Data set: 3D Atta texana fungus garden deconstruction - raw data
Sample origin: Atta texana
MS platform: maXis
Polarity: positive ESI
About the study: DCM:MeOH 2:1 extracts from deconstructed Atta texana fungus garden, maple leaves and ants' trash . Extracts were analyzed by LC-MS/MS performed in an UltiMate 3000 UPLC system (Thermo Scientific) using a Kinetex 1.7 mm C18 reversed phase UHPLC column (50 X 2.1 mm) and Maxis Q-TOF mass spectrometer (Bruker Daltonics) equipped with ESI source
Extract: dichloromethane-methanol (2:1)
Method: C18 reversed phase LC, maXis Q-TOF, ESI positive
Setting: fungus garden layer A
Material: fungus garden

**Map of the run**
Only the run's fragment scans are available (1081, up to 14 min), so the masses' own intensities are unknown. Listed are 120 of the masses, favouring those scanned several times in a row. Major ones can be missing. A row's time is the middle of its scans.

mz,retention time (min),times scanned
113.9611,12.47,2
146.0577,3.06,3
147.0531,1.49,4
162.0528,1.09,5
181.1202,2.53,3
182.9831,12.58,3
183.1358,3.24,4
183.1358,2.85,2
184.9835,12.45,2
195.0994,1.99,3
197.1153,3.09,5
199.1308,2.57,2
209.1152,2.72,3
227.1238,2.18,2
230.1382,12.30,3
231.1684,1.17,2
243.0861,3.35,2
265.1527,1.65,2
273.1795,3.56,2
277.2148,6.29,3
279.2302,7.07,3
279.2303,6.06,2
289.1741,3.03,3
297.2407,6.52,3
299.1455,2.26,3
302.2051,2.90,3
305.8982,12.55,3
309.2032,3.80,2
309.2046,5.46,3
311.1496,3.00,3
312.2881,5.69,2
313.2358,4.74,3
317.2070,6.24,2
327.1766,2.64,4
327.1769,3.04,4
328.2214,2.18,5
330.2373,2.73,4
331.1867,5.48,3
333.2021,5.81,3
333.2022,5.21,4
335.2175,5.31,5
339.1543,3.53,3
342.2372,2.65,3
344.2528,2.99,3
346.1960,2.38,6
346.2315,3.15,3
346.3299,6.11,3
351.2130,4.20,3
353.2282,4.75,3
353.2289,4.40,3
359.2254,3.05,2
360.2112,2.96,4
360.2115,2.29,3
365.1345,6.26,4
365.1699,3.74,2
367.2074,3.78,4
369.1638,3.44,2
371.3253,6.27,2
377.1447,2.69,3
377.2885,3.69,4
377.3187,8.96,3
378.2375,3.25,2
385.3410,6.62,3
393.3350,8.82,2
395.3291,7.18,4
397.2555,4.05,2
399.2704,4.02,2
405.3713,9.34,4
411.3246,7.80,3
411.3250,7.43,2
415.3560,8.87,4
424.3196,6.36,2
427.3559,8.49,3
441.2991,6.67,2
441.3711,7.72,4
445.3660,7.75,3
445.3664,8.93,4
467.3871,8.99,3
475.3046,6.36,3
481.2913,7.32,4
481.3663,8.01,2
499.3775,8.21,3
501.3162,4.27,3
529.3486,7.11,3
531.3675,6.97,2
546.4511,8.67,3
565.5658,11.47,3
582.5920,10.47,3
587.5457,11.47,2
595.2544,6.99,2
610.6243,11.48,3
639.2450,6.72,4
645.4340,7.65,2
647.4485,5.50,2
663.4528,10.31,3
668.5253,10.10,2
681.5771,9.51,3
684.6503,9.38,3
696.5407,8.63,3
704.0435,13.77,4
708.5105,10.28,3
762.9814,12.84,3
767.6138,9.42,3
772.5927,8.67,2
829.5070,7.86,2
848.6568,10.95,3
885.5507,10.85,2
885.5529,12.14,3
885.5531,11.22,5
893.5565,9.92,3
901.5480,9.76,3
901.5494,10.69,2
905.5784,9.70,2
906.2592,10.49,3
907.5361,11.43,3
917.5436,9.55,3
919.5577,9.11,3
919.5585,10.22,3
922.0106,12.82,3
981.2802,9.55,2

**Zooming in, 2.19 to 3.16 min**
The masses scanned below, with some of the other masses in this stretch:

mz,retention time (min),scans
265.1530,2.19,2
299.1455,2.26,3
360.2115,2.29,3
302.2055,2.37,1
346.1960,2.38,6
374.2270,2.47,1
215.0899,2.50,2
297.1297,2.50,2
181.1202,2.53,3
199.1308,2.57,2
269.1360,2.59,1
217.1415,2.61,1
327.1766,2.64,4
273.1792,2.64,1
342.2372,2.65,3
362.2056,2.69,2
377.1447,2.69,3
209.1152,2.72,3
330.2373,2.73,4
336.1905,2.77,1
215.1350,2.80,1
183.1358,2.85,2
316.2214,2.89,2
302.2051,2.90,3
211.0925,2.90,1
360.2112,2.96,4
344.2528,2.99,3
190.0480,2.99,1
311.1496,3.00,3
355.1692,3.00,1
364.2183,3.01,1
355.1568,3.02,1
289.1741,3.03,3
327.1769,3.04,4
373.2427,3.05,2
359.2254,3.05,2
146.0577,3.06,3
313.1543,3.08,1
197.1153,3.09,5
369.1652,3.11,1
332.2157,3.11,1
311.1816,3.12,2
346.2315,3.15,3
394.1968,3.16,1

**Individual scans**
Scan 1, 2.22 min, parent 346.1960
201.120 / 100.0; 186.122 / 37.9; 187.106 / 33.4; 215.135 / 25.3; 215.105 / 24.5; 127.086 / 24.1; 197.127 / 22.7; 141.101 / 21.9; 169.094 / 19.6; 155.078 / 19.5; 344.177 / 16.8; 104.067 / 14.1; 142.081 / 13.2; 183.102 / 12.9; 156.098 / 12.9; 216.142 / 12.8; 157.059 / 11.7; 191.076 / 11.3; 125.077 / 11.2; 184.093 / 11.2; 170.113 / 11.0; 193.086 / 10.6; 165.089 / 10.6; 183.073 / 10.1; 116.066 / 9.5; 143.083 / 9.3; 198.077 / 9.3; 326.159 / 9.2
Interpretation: Best ion formula, uncertain: C15H28N3O6+. This scan alone may not settle the call.

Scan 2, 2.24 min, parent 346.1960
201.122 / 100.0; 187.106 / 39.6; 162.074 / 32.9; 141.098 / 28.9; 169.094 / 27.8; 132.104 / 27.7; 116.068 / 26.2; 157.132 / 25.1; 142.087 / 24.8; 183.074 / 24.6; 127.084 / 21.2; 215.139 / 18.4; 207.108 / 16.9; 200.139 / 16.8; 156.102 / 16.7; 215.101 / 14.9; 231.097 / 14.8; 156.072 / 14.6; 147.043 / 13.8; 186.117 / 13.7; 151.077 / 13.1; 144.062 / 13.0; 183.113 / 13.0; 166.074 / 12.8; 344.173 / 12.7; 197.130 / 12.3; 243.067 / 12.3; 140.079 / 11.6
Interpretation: Best ion formula, uncertain: C15H28N3O6+. This scan alone may not settle the call.

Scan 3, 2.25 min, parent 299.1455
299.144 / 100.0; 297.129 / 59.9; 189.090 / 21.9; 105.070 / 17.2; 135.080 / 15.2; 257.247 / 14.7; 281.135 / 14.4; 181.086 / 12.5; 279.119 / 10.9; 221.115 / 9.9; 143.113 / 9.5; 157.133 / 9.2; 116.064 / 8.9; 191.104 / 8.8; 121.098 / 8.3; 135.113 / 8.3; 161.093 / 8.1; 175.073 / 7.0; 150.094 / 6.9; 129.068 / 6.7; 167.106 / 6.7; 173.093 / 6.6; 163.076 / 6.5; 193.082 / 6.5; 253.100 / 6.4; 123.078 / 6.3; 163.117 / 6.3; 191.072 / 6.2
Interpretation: Precursor loses H2O to 281.135. Tentative formulas, best first: C11H19N6O4+ 0.68. Top candidate: [M+H]+ of C11H18N6O4. If C11H19N6O4+: assigned product ions: 281.135 C11H17N6O3+, 193.082 C7H9N6O+, 191.104 C8H11N6+, 161.093 C6H13N2O3+, 157.133 C8H17N2O+, 135.113 C5H15N2O2+, 121.098 C4H13N2O2+. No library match.

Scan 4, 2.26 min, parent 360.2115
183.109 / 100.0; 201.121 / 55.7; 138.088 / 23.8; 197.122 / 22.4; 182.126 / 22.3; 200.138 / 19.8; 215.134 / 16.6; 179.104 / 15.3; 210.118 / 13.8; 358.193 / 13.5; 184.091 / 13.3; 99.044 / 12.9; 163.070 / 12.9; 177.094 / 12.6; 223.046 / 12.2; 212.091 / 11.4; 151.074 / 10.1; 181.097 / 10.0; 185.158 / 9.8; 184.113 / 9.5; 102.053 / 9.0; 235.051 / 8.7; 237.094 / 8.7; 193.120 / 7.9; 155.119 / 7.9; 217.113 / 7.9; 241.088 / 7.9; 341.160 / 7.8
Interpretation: Best ion formula, uncertain: C16H30N3O6+. This scan alone may not settle the call.

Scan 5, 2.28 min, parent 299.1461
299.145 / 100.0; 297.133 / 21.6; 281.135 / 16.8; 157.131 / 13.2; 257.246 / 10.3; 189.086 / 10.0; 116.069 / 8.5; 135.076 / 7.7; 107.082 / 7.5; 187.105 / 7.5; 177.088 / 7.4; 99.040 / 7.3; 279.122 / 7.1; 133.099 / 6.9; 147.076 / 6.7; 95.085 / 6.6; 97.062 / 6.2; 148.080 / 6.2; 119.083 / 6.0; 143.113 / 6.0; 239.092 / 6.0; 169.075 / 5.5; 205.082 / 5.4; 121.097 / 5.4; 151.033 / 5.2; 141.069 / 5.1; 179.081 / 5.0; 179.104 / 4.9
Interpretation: Best ion formula, uncertain: C13H24NaO6+. This scan alone may not settle the call.

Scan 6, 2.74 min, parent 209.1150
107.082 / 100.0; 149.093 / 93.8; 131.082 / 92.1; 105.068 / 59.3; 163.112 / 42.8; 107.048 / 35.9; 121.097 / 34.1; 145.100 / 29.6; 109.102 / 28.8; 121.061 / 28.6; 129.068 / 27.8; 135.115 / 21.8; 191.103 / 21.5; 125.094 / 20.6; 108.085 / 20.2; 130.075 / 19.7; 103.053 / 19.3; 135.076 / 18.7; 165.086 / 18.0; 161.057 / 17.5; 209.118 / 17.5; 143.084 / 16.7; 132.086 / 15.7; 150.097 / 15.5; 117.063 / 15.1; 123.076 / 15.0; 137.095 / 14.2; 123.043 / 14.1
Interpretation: Best ion formula, uncertain: C10H18NaO3+.
Annotated peaks:
109.102 = C8H13+
125.094 = C6H14NaO+ loss of C4H4O2
137.095 = C9H13O+
149.093 = C8H14NaO+ loss of C2H4O2
191.103 = C10H16NaO2+ loss of H2O

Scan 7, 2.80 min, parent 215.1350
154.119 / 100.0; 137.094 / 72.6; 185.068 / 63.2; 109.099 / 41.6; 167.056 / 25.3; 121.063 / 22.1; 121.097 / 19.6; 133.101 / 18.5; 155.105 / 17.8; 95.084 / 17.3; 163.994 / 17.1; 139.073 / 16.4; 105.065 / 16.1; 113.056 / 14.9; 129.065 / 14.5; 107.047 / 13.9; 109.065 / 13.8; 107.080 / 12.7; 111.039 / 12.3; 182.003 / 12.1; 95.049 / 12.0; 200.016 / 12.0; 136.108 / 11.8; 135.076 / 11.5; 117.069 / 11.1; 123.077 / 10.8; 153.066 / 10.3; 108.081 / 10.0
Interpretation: Small ions: 121.097 C4H13N2O2+, 105.065 C3H9N2O2+. No confident formula. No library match.

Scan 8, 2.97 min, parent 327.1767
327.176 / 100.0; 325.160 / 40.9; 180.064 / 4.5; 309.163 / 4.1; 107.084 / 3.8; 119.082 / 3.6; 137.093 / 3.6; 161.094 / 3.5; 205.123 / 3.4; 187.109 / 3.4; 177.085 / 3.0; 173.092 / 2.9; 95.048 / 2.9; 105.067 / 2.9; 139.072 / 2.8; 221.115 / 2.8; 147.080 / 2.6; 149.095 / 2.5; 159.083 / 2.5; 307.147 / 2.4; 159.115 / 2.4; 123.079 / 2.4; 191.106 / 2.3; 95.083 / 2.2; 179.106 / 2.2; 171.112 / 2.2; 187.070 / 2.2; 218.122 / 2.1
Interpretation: Tentative formulas, best first: C12H27N2O8+ 0.19. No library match.

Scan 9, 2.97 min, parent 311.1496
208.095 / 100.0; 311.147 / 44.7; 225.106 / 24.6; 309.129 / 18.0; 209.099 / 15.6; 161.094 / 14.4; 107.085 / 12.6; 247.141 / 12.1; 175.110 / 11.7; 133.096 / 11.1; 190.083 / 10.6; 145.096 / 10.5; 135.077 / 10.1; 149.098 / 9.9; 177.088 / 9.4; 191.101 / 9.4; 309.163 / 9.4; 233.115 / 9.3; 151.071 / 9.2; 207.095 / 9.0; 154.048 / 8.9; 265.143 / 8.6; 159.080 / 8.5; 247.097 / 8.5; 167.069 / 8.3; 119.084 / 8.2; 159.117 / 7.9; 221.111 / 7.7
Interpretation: Best ion formula, uncertain: C16H23O6+. This scan alone may not settle the call.

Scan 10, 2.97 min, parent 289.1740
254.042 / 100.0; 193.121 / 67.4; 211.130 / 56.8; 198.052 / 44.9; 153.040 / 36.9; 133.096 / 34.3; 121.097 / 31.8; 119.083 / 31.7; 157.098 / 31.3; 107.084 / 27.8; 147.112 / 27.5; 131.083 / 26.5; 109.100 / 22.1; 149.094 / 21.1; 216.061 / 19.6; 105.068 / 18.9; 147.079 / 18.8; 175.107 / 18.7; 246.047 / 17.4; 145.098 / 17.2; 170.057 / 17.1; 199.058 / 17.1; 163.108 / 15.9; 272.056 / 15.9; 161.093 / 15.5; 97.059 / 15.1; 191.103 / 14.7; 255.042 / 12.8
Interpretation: Small ions: 147.112 C6H15N2O2+, 121.097 C4H13N2O2+. No confident formula. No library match.

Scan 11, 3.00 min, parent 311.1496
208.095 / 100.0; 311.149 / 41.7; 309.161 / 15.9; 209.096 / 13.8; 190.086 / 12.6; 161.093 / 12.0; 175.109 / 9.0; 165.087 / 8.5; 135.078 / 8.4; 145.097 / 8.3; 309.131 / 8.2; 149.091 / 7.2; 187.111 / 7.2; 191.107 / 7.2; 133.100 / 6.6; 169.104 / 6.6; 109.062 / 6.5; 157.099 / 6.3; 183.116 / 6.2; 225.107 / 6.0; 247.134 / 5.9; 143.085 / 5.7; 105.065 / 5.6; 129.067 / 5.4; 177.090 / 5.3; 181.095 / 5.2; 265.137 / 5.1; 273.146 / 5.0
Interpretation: Best ion formula, uncertain: C16H23O6+. This scan alone may not settle the call.
Annotated peaks:
143.085 = C11H11+
177.090 = C11H13O2+
187.111 = C13H15O+
191.107 = C12H15O2+
311.149 = C16H23O6+ precursor

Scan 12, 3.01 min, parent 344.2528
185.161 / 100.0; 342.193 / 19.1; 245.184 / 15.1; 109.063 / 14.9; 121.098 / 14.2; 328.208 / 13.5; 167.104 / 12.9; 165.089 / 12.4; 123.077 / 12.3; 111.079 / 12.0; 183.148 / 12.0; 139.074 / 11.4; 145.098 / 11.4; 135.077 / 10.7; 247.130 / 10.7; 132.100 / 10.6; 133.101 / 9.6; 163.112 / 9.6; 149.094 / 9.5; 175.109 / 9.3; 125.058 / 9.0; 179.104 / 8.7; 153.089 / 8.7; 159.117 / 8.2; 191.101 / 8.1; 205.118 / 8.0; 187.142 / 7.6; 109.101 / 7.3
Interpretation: Best ion formula, uncertain: C17H34N3O4+. This scan alone may not settle the call. Some main peaks are unassigned, so the spectrum may be mixed.

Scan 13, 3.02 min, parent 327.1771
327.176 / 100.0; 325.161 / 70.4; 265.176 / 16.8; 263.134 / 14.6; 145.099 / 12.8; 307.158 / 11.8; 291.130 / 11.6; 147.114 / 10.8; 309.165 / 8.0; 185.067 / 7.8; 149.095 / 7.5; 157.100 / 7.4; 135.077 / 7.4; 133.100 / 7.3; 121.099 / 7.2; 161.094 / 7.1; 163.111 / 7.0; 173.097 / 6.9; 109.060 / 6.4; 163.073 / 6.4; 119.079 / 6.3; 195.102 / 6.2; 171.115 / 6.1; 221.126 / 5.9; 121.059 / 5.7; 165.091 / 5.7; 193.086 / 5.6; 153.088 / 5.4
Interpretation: Precursor loses C6H12O6 to 147.114. No confident formula. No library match.

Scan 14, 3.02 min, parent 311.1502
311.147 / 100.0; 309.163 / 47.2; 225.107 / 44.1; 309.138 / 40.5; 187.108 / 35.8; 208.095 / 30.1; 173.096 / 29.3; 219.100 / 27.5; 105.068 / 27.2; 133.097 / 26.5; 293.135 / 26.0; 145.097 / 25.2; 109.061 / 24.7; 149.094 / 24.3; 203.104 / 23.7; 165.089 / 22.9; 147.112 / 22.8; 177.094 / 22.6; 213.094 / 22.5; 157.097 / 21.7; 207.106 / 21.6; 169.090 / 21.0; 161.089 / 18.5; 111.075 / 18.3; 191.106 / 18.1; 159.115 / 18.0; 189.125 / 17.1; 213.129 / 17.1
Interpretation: Best ion formula, uncertain: C16H23O6+. This scan alone may not settle the call. Some main peaks are unassigned, so the spectrum may be mixed.

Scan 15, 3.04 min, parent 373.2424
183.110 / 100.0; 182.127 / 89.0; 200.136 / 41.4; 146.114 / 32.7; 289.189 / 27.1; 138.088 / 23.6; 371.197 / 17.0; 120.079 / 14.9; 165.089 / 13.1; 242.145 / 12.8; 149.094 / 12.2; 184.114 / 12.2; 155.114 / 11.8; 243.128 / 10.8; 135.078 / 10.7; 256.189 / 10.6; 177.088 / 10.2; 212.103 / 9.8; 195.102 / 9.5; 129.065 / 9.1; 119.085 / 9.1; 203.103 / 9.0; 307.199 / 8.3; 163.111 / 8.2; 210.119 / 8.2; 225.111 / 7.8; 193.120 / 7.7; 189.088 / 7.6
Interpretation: Small ions: 129.065 C5H9N2O2+, 119.085 C9H11+. No confident formula. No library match.

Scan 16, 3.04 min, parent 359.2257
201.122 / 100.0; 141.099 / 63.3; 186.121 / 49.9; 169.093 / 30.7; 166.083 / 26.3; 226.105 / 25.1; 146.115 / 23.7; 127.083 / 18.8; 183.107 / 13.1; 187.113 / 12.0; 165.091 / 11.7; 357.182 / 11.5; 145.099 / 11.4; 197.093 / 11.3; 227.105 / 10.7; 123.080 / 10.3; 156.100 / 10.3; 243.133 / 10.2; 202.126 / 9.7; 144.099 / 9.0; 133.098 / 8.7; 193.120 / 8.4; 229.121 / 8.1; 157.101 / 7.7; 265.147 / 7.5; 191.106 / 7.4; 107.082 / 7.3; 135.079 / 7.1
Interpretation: Small ions: 157.101 C12H13+, 107.082 C3H11N2O2+. No confident formula. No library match.

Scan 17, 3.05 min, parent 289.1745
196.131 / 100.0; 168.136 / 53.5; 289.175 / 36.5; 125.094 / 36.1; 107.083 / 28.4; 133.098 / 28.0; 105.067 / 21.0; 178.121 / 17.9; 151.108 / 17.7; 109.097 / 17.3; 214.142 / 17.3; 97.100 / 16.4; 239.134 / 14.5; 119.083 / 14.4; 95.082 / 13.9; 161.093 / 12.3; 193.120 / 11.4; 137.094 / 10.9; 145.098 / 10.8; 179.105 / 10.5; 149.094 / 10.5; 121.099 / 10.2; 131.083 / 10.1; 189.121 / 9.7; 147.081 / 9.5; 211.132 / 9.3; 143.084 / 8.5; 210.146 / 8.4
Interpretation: Best ion formula, uncertain: C13H25N2O5+. The call may need more than this one scan.

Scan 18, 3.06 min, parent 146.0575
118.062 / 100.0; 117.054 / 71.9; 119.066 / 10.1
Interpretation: Best ion formula, uncertain: C7H9NNaO+. The call may need more than this one scan.

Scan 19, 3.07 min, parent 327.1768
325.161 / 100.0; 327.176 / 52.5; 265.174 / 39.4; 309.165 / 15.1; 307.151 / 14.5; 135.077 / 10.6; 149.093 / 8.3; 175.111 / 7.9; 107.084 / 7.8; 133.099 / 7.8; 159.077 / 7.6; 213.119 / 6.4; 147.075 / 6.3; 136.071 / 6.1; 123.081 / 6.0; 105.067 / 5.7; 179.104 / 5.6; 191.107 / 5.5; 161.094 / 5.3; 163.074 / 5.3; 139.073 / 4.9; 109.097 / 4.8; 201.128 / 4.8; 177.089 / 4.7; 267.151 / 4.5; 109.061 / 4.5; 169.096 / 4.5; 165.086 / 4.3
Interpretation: Precursor loses H2O to 309.165. Small ions: 123.081 C8H11O+. No confident formula. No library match.

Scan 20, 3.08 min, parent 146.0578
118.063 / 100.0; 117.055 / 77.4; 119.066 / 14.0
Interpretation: Best ion formula, uncertain: C7H9NNaO+.
Annotated peaks:
118.063 = C6H9NNa+ loss of CO

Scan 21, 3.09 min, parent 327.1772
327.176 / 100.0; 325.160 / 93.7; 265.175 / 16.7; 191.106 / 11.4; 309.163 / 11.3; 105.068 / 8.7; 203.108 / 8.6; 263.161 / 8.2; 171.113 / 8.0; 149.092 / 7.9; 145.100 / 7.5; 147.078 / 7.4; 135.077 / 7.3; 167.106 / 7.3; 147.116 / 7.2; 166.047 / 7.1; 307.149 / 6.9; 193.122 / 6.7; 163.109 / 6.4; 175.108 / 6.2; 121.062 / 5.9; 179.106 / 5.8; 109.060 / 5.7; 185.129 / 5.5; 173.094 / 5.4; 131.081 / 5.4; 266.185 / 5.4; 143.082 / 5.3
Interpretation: Small ions: 145.100 C11H13+, 131.081 C5H11N2O2+. Tentative formulas, best first: C15H28NaO6+ 0.28; C13H23N6O4+ 0.09. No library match.

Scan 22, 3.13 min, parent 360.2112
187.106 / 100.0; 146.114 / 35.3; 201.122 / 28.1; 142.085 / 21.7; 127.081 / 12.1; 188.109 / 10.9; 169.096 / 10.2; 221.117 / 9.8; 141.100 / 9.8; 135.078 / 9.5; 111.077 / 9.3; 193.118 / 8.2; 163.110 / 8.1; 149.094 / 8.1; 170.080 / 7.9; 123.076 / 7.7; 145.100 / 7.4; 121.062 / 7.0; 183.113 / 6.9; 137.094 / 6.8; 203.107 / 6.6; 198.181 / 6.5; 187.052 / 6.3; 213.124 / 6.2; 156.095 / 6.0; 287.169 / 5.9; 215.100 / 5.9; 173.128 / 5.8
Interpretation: Best ion formula, uncertain: C16H30N3O6+. This scan alone may not settle the call. Some main peaks are unassigned, so the spectrum may be mixed.

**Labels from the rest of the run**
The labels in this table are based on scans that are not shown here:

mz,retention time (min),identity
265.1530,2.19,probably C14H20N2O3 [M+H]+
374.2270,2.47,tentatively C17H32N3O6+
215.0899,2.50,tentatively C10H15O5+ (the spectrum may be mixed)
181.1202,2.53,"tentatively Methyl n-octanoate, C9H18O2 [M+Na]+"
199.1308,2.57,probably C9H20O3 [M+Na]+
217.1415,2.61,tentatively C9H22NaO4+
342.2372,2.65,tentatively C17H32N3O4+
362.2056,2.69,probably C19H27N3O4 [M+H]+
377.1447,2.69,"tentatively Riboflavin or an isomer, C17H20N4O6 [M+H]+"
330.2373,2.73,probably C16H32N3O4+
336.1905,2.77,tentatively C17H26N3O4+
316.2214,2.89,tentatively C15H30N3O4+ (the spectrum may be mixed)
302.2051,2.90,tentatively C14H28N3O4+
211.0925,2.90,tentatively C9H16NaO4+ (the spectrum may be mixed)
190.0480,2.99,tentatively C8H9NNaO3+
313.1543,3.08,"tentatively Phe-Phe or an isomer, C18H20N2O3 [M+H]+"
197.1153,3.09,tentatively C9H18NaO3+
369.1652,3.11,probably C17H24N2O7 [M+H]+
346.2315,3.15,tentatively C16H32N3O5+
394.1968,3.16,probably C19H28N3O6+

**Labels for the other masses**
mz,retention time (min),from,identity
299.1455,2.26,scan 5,tentatively C13H24NaO6+
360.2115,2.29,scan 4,tentatively C16H30N3O6+
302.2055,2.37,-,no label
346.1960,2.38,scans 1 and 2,tentatively C15H28N3O6+
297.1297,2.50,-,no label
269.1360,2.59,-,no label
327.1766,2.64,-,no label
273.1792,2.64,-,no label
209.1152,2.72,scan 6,tentatively C10H18NaO3+
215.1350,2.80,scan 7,no label
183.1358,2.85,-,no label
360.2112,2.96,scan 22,tentatively C16H30N3O6+ (the spectrum may be mixed)
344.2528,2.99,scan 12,tentatively C17H34N3O4+ (the spectrum may be mixed)
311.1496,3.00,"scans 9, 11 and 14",tentatively C16H23O6+
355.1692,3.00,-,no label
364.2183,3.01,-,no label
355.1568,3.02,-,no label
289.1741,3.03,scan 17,tentatively C13H25N2O5+
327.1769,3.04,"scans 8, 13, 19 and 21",no label
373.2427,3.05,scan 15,no label
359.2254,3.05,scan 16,no label
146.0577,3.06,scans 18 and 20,tentatively C7H9NNaO+
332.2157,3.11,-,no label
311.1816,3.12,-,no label